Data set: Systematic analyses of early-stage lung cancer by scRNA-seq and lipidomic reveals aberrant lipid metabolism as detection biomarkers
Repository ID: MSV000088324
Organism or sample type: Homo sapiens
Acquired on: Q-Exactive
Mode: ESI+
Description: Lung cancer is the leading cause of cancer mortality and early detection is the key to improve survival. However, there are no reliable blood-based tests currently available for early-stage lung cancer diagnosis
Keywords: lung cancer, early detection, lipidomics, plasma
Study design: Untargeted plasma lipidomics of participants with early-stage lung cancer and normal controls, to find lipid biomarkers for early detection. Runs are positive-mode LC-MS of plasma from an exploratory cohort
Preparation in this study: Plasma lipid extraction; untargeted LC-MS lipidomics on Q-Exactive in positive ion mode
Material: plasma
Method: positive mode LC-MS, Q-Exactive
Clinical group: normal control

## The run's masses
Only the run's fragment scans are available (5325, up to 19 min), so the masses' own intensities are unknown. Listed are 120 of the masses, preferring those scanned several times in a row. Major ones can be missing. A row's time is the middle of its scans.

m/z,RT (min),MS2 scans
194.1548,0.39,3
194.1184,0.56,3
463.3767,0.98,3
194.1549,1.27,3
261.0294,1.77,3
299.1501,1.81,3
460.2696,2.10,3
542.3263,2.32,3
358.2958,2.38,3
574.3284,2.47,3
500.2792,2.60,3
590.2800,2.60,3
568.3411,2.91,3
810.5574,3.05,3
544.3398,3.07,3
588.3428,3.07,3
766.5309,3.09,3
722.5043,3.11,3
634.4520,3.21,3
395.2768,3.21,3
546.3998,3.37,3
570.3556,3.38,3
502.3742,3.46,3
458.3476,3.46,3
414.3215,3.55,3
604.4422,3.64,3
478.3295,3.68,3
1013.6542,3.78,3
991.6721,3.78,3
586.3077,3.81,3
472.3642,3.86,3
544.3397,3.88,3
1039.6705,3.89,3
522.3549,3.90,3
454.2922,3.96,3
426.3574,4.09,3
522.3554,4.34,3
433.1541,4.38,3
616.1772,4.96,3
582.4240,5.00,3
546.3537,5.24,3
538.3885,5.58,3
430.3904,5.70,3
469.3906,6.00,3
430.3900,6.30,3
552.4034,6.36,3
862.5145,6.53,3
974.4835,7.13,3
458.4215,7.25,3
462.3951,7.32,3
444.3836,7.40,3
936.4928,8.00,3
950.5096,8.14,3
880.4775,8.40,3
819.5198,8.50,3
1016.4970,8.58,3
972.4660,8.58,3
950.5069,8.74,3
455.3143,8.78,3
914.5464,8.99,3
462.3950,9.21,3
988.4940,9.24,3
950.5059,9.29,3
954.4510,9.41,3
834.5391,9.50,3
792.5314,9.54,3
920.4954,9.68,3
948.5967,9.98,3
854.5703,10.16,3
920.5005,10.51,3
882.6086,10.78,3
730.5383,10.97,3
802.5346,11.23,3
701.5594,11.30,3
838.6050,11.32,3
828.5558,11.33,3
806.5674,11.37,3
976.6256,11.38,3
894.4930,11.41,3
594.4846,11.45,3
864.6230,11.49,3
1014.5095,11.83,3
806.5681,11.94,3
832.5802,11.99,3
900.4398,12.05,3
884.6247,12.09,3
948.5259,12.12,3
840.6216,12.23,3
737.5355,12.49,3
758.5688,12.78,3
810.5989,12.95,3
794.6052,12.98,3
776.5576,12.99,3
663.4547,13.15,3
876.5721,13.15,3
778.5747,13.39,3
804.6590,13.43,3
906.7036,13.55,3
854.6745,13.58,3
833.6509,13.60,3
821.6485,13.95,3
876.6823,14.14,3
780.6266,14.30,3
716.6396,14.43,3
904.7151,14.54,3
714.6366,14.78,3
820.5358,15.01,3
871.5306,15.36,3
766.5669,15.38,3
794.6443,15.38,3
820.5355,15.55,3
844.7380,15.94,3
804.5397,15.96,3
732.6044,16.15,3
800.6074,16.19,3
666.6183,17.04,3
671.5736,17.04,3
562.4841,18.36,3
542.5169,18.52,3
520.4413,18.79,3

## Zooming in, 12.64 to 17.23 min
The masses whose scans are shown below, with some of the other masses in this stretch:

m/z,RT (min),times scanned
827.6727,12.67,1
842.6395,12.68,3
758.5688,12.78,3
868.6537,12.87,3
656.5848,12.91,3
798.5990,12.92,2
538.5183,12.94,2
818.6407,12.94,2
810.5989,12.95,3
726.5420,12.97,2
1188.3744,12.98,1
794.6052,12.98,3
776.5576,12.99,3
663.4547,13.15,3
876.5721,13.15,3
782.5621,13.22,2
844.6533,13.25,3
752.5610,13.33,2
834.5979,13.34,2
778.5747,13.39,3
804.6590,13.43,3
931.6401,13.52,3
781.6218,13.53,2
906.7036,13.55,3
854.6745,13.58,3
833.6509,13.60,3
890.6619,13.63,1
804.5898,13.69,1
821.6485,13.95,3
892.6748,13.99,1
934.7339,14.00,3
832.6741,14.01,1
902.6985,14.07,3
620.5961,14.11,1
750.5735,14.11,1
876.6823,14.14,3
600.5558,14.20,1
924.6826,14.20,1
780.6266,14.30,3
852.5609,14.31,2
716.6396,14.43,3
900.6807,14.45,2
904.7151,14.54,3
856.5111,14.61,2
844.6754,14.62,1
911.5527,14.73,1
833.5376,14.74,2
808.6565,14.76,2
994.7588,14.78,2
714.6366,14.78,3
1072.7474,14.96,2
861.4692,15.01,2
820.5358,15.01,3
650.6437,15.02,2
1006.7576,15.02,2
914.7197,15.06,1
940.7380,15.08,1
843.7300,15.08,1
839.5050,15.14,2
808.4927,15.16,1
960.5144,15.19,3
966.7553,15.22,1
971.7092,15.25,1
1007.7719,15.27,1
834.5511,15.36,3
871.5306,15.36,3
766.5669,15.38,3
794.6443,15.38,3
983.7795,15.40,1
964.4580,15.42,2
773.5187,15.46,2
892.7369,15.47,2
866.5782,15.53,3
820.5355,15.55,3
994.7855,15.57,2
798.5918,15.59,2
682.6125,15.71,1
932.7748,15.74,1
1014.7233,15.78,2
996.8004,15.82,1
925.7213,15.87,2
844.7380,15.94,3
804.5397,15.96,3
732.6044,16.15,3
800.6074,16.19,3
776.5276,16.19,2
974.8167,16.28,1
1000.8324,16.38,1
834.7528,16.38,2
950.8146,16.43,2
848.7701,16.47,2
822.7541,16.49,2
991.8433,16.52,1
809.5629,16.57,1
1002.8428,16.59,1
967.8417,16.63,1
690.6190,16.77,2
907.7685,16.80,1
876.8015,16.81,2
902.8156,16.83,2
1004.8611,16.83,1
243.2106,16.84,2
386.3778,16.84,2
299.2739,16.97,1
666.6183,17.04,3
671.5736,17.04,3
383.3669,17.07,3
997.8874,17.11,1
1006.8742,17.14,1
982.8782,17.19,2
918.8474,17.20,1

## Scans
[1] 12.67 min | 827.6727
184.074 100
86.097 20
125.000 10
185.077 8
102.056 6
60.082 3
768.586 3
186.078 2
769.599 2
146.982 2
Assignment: Low-mass fragments fit 102.056 C4H8NO2+, 86.097 C5H12N+. No formula scored well. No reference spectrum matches.

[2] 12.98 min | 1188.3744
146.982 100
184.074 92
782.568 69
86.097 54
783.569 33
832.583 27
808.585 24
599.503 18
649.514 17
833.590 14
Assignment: Low-mass fragments fit 86.097 C5H12N+. No formula scored well. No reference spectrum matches.

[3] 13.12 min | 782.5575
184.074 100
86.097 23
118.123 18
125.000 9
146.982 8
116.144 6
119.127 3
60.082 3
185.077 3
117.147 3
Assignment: Low-mass fragments fit 118.123 C6H16NO+, 116.144 C7H18N+, 86.097 C5H12N+. No formula scored well. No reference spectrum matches.

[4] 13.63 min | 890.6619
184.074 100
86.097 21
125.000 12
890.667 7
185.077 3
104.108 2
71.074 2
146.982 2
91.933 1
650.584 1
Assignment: PC 44:6, C52H92NO8P, [M+H]+; phosphatidylcholine by its class-specific fragments.
Peak formulas, by exact mass:
- 86.097 C5H12N+
- 125.000 C2H6O4P+
- 890.667 C52H93NO8P+ precursor

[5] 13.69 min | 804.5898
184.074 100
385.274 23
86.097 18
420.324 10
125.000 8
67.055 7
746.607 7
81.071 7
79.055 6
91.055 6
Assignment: Composition C47H83NO7P+; not identified further. Estimated probability 0.99.
Peak formulas, by exact mass:
- 67.055 C5H7+
- 79.055 C6H7+
- 81.071 C6H9+
- 86.097 C5H12N+
- 91.055 C7H7+
- 125.000 C2H6O4P+
- 420.324 C22H47NO4P+

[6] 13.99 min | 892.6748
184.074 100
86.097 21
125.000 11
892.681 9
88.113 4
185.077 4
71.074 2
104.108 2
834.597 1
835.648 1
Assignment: Lipid: PC 44:5 (C52H94NO8P, [M+H]+).
Peak formulas, by exact mass:
- 86.097 C5H12N+
- 88.113 C5H14N+
- 125.000 C2H6O4P+
- 892.681 C52H95NO8P+ precursor

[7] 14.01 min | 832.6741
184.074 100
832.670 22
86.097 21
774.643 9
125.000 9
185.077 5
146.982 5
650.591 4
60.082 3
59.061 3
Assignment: [M+H]+ of PC 39:0, C47H94NO8P. Estimated probability 0.97.
Peak formulas, by exact mass:
- 86.097 C5H12N+
- 125.000 C2H6O4P+
- 774.643 C44H89NO7P+ (C3H6O lost)

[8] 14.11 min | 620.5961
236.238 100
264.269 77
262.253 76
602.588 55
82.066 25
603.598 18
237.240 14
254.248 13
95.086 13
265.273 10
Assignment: Level 3: Cer 40:2;O2 | C40H77NO3 | [M+H]+.
Peak formulas, by exact mass:
- 82.066 C5H8N+
- 95.086 C7H11+
- 236.238 C16H30N+
- 254.248 C16H32NO+
- 262.253 C18H32N+
- 264.269 C18H34N+
- 602.588 C40H76NO2+ (H2O lost)

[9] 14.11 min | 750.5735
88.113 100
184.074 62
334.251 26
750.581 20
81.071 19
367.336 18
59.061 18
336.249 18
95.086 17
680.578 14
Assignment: Low-mass fragments fit 95.086 C7H11+, 88.113 C5H14N+, 81.071 C6H9+, 59.061 C2H7N2+. No formula scored well. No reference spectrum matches.

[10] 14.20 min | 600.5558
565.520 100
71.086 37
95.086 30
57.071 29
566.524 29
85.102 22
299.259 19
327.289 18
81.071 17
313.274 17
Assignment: Tentative composition C36H74NO5+.
Peak formulas, by exact mass:
- 57.071 C4H9+
- 71.086 C5H11+
- 81.071 C6H9+
- 85.102 C6H13+
- 95.086 C7H11+
- 299.259 C18H35O3+
- 313.274 C19H37O3+
- 327.289 C20H39O3+
- 565.520 C36H69O4+ (H2O + NH3 lost)

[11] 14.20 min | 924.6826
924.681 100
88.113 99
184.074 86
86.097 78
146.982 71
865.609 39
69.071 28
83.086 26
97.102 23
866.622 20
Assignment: Probably PC O-46:7, C54H96NO7P, as [M+Na]+. This ion alone may not settle the call. Estimated probability 0.80.
Peak formulas, by exact mass:
- 69.071 C5H9+
- 83.086 C6H11+
- 86.097 C5H12N+
- 88.113 C5H14N+
- 97.102 C7H13+
- 146.982 C2H5NaO4P+
- 865.609 C51H87NaO7P+ (C3H9N lost)
- 924.681 C54H96NNaO7P+ precursor

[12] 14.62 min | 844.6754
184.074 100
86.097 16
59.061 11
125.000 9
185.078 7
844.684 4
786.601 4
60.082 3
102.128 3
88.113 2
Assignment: PC 40:1, C48H94NO8P, [M+H]+; phosphatidylcholine by its class-specific fragments.
Peak formulas, by exact mass:
- 86.097 C5H12N+
- 125.000 C2H6O4P+
- 844.684 C48H95NO8P+ precursor

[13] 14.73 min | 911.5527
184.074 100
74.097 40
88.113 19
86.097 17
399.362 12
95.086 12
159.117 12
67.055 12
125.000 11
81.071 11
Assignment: Low-mass fragments fit 95.086 C7H11+, 88.113 C5H14N+, 86.097 C5H12N+, 81.071 C6H9+, 74.097 C4H12N+, 67.055 C5H7+. No formula scored well. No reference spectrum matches.

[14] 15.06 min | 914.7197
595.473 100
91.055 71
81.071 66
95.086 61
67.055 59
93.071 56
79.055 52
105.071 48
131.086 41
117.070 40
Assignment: Composition C59H96NO6+; not identified further. Estimated probability 1.00.
Peak formulas, by exact mass:
- 67.055 C5H7+
- 79.055 C6H7+
- 81.071 C6H9+
- 91.055 C7H7+
- 93.071 C7H9+
- 95.086 C7H11+
- 105.071 C8H9+
- 117.070 C9H9+
- 131.086 C10H11+
- 595.473 C39H63O4+

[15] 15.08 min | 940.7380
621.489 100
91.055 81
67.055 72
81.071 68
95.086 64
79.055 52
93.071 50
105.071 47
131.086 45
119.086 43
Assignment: Composition C61H98NO6+; not identified further. Estimated probability 1.00. Likely class: Glycerolipids.
Peak formulas, by exact mass:
- 67.055 C5H7+
- 79.055 C6H7+
- 81.071 C6H9+
- 91.055 C7H7+
- 93.071 C7H9+
- 95.086 C7H11+
- 105.071 C8H9+
- 119.086 C9H11+
- 131.086 C10H11+
- 621.489 C41H65O4+

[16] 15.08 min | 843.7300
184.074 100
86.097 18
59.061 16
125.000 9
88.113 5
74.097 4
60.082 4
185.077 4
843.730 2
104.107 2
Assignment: sphingomyelin; SM 44:1;O2; C49H99N2O6P; [M+H]+.
Peak formulas, by exact mass:
- 59.061 C2H7N2+
- 74.097 C4H12N+
- 86.097 C5H12N+
- 88.113 C5H14N+
- 125.000 C2H6O4P+
- 843.730 C49H100N2O6P+ precursor

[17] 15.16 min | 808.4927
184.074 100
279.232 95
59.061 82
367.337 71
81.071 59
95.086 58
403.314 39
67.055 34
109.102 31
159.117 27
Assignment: Low-mass fragments fit 109.102 C8H13+, 95.086 C7H11+, 81.071 C6H9+, 67.055 C5H7+, 59.061 C2H7N2+. No formula scored well. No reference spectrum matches.

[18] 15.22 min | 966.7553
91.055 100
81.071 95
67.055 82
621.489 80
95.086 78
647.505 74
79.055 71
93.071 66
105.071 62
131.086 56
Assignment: Composition C63H100NO6+; not identified further. Estimated probability 1.00.
Peak formulas, by exact mass:
- 67.055 C5H7+
- 79.055 C6H7+
- 81.071 C6H9+
- 91.055 C7H7+
- 93.071 C7H9+
- 95.086 C7H11+
- 105.071 C8H9+
- 131.086 C10H11+
- 621.489 C41H65O4+
- 647.505 C43H67O4+

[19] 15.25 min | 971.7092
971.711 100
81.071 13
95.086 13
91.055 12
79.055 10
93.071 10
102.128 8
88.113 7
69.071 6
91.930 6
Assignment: Tentative composition C63H96NaO6+.
Peak formulas, by exact mass:
- 69.071 C5H9+
- 79.055 C6H7+
- 81.071 C6H9+
- 91.055 C7H7+
- 93.071 C7H9+
- 95.086 C7H11+
- 971.711 C63H96NaO6+ precursor

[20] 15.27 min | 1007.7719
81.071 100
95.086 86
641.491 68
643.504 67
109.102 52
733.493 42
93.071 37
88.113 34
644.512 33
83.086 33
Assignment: Low-mass fragments fit 109.102 C8H13+, 95.086 C7H11+, 93.071 C7H9+, 88.113 C5H14N+, 83.086 C6H11+, 81.071 C6H9+. No formula scored well. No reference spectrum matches.

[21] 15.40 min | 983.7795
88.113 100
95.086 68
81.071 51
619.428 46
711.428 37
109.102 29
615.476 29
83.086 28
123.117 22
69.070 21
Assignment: Composition C63H103N2O6+; not identified further. This ion alone may not settle the call. Estimated probability 0.95.
Peak formulas, by exact mass:
- 69.070 C5H9+
- 81.071 C6H9+
- 83.086 C6H11+
- 88.113 C5H14N+
- 95.086 C7H11+
- 109.102 C8H13+
- 123.117 C9H15+
- 615.476 C37H63N2O5+

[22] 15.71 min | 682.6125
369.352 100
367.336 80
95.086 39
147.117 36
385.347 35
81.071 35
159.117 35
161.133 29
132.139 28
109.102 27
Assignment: Composition C45H80NO3+; not identified further. Estimated probability 0.95.
Peak formulas, by exact mass:
- 81.071 C6H9+
- 95.086 C7H11+
- 109.102 C8H13+
- 147.117 C11H15+
- 159.117 C12H15+
- 161.133 C12H17+
- 367.336 C27H43+
- 369.352 C27H45+
- 385.347 C27H45O+

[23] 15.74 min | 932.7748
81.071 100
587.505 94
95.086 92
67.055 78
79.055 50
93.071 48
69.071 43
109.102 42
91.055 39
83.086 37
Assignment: Formula only (level 4): ion C60H102NO6+; adduct uncertain.
Peak formulas, by exact mass:
- 67.055 C5H7+
- 69.071 C5H9+
- 79.055 C6H7+
- 81.071 C6H9+
- 83.086 C6H11+
- 91.055 C7H7+
- 93.071 C7H9+
- 95.086 C7H11+
- 109.102 C8H13+
- 587.505 C38H67O4+

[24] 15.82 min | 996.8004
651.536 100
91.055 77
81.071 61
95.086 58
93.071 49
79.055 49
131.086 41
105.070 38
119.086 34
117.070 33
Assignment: Composition C65H106NO6+; not identified further. Estimated probability 1.00.
Peak formulas, by exact mass:
- 79.055 C6H7+
- 81.071 C6H9+
- 91.055 C7H7+
- 93.071 C7H9+
- 95.086 C7H11+
- 105.070 C8H9+
- 117.070 C9H9+
- 119.086 C9H11+
- 131.086 C10H11+
- 651.536 C43H71O4+

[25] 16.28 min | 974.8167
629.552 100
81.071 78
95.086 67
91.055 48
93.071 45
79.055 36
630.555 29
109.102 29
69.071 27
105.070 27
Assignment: Tentative composition C63H108NO6+.
Peak formulas, by exact mass:
- 69.071 C5H9+
- 79.055 C6H7+
- 81.071 C6H9+
- 91.055 C7H7+
- 93.071 C7H9+
- 95.086 C7H11+
- 105.070 C8H9+
- 109.102 C8H13+
- 629.552 C41H73O4+

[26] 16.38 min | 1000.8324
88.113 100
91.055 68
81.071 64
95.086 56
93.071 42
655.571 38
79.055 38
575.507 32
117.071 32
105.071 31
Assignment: Tentative composition C65H110NO6+. Estimated probability 0.50.
Peak formulas, by exact mass:
- 79.055 C6H7+
- 81.071 C6H9+
- 91.055 C7H7+
- 93.071 C7H9+
- 95.086 C7H11+
- 105.071 C8H9+
- 117.071 C9H9+
- 575.507 C37H67O4+
- 655.571 C43H75O4+

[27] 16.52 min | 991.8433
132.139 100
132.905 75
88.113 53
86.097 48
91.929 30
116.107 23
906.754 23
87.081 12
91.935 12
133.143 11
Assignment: Composition C63H111N2O6+; not identified further. This ion alone may not settle the call. Estimated probability 0.95.
Peak formulas, by exact mass:
- 86.097 C5H12N+
- 87.081 C5H11O+
- 88.113 C5H14N+
- 116.107 C6H14NO+
- 132.139 C7H18NO+
- 906.754 C58H100NO6+ (C5H11N lost)

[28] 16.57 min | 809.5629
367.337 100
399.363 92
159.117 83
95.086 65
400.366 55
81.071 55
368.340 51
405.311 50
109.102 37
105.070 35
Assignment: Low-mass fragments fit 109.102 C8H13+, 105.070 C8H9+, 95.086 C7H11+, 81.071 C6H9+. No formula scored well. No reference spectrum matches.

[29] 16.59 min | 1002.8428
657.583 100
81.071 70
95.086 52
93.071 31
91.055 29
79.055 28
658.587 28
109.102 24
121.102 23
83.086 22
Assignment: Composition C65H112NO6+; not identified further. Estimated probability 0.99.
Peak formulas, by exact mass:
- 79.055 C6H7+
- 81.071 C6H9+
- 83.086 C6H11+
- 91.055 C7H7+
- 93.071 C7H9+
- 95.086 C7H11+
- 109.102 C8H13+
- 121.102 C9H13+
- 657.583 C43H77O4+

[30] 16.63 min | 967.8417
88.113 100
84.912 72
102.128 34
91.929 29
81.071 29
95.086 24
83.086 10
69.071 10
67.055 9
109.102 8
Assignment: Composition C61H111N2O6+; not identified further. This ion alone may not settle the call. Estimated probability 0.92.
Peak formulas, by exact mass:
- 67.055 C5H7+
- 69.071 C5H9+
- 81.071 C6H9+
- 83.086 C6H11+
- 88.113 C5H14N+
- 95.086 C7H11+
- 102.128 C6H16N+
- 109.102 C8H13+

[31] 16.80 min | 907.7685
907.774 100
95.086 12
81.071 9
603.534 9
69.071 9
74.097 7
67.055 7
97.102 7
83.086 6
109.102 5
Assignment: Tentative composition C57H104NaO6+.
Peak formulas, by exact mass:
- 67.055 C5H7+
- 69.071 C5H9+
- 81.071 C6H9+
- 83.086 C6H11+
- 95.086 C7H11+
- 97.102 C7H13+
- 109.102 C8H13+
- 907.774 C57H104NaO6+ precursor

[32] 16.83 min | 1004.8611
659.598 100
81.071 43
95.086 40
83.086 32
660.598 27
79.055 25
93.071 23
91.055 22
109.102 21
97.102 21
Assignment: Composition C65H114NO6+; not identified further. Estimated probability 0.98. Likely class: Glycerolipids.
Peak formulas, by exact mass:
- 79.055 C6H7+
- 81.071 C6H9+
- 83.086 C6H11+
- 91.055 C7H7+
- 93.071 C7H9+
- 95.086 C7H11+
- 97.102 C7H13+
- 109.102 C8H13+
- 659.598 C43H79O4+
- 660.598 C42H78NO4+

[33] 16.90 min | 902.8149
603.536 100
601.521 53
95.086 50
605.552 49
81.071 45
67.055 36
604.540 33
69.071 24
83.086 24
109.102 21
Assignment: triacylglycerol; TG 54:3; C57H104O6; [M+NH4]+.
Peak formulas, by exact mass:
- 67.055 C5H7+
- 69.071 C5H9+
- 81.071 C6H9+
- 83.086 C6H11+
- 95.086 C7H11+
- 109.102 C8H13+
- 601.521 C39H69O4+
- 603.536 C39H71O4+
- 605.552 C39H73O4+

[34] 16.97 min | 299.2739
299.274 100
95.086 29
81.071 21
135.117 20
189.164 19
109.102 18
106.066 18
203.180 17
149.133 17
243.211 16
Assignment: Composition C22H35+; not identified further. Estimated probability 0.98.
Peak formulas, by exact mass:
- 81.071 C6H9+
- 95.086 C7H11+
- 109.102 C8H13+
- 135.117 C10H15+
- 149.133 C11H17+
- 189.164 C14H21+
- 203.180 C15H23+ (C7H12 lost)
- 243.211 C18H27+ (C4H8 lost)
- 299.274 C22H35+ precursor

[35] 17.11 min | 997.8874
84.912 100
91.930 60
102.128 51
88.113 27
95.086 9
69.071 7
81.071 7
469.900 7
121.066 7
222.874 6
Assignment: Tentative composition C63H117N2O6+. This ion alone may not settle the call. Some main peaks are unassigned, so the spectrum may be mixed.

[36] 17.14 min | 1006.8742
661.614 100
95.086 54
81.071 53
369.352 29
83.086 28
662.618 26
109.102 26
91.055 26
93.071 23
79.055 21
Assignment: [M+NH4]+ of TG 62:7, C65H112O6 (rule-based lipid annotation). Only the total of carbons and double bonds is known.
Peak formulas, by exact mass:
- 79.055 C6H7+
- 81.071 C6H9+
- 83.086 C6H11+
- 91.055 C7H7+
- 93.071 C7H9+
- 95.086 C7H11+
- 109.102 C8H13+
- 369.352 C27H45+
- 661.614 C43H81O4+

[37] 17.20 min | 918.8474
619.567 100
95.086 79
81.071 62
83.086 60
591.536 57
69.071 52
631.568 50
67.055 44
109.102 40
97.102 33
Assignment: triacylglycerol; TG 55:2; C58H108O6; [M+NH4]+.
Peak formulas, by exact mass:
- 67.055 C5H7+
- 69.071 C5H9+
- 81.071 C6H9+
- 83.086 C6H11+
- 95.086 C7H11+
- 97.102 C7H13+
- 109.102 C8H13+
- 591.536 C38H71O4+
- 619.567 C40H75O4+
- 631.568 C41H75O4+

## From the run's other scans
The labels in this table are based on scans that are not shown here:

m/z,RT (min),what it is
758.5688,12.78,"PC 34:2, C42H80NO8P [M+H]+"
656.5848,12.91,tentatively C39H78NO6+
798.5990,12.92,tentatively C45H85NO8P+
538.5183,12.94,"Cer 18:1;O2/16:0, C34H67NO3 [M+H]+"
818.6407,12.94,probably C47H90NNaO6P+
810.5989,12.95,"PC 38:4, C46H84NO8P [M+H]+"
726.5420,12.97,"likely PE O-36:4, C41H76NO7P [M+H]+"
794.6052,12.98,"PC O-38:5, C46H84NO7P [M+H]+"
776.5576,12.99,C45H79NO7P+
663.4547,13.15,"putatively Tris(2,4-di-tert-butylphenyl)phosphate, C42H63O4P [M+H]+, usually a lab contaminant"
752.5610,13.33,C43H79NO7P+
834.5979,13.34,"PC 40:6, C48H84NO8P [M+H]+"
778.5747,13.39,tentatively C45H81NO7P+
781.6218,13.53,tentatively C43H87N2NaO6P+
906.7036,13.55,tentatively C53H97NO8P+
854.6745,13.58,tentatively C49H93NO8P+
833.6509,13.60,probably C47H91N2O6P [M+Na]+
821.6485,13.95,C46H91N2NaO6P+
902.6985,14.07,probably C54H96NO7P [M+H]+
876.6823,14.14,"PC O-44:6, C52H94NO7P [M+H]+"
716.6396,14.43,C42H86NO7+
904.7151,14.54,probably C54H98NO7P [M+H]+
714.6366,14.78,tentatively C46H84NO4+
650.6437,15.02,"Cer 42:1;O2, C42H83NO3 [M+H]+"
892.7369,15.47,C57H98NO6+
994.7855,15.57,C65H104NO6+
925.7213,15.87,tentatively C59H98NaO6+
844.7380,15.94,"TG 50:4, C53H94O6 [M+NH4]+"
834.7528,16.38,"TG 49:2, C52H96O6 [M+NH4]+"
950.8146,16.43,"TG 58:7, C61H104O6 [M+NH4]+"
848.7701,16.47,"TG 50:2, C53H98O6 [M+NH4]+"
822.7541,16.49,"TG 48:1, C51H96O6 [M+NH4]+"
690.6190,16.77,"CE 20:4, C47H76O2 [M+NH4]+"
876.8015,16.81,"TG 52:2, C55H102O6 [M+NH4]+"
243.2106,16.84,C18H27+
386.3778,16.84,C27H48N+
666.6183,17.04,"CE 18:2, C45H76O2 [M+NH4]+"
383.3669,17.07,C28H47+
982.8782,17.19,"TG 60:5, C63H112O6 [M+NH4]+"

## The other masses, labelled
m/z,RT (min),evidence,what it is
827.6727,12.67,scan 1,not assigned
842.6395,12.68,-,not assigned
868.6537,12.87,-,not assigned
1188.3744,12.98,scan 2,not assigned
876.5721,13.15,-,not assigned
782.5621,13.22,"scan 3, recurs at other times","not assigned (perhaps background, or a peak's tail)"
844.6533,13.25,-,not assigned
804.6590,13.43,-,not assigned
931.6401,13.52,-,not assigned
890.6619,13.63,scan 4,"PC 44:6, C52H92NO8P [M+H]+"
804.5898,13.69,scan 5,C47H83NO7P+
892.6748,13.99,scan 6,"PC 44:5, C52H94NO8P [M+H]+"
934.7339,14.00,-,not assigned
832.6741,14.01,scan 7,"PC 39:0, C47H94NO8P [M+H]+"
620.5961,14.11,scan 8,"Cer 40:2;O2, C40H77NO3 [M+H]+"
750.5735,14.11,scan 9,not assigned
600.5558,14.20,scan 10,tentatively C36H74NO5+
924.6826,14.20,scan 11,"likely PC O-46:7, C54H96NO7P [M+Na]+"
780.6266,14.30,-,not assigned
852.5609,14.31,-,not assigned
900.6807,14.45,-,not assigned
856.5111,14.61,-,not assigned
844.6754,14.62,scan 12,"PC 40:1, C48H94NO8P [M+H]+"
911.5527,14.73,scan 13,not assigned
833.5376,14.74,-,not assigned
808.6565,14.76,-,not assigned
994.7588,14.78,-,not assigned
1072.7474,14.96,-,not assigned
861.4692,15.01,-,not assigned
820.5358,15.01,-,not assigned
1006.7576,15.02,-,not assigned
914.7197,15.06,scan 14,C59H96NO6+
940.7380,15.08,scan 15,C61H98NO6+
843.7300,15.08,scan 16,"SM 44:1;O2, C49H99N2O6P [M+H]+"
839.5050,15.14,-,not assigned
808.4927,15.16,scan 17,not assigned
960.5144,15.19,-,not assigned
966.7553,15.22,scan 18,C63H100NO6+
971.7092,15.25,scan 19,tentatively C63H96NaO6+
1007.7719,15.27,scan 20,not assigned
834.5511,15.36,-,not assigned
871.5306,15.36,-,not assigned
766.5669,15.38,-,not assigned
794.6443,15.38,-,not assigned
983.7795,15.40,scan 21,probably C63H103N2O6+
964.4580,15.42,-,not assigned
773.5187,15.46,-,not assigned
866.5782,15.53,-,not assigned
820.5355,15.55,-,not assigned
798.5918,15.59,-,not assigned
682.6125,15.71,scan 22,C45H80NO3+
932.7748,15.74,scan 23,C60H102NO6+
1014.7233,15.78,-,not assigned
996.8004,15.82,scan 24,C65H106NO6+
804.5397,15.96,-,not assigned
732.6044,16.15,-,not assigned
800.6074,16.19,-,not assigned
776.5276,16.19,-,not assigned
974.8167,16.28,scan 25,tentatively C63H108NO6+
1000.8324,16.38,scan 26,tentatively C65H110NO6+
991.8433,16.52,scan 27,probably C63H111N2O6+
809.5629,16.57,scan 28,not assigned
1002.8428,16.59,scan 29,C65H112NO6+
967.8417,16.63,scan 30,probably C61H111N2O6+
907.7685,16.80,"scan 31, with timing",probably [M+Na]+ of the molecule that gives 902.8156 (TG 54:3)
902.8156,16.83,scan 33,"TG 54:3, C57H104O6 [M+NH4]+"
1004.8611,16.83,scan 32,C65H114NO6+
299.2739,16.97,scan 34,C22H35+
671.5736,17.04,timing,probably [M+Na]+ of the molecule that gives 666.6183 (CE 18:2)
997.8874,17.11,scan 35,tentatively C63H117N2O6+ (the spectrum may be mixed)
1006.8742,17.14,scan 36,"TG 62:7, C65H112O6 [M+NH4]+"
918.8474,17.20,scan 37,"TG 55:2, C58H108O6 [M+NH4]+"

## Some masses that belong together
- At 16.83 min, 2 masses probably come from one molecule, TG 54:3 (C57H104O6): 902.8156 [M+NH4]+ and 907.7685 [M+Na]+.
- At 17.04 min, 2 masses probably come from one molecule, CE 18:2 (C45H76O2): 666.6183 [M+NH4]+ and 671.5736 [M+Na]+.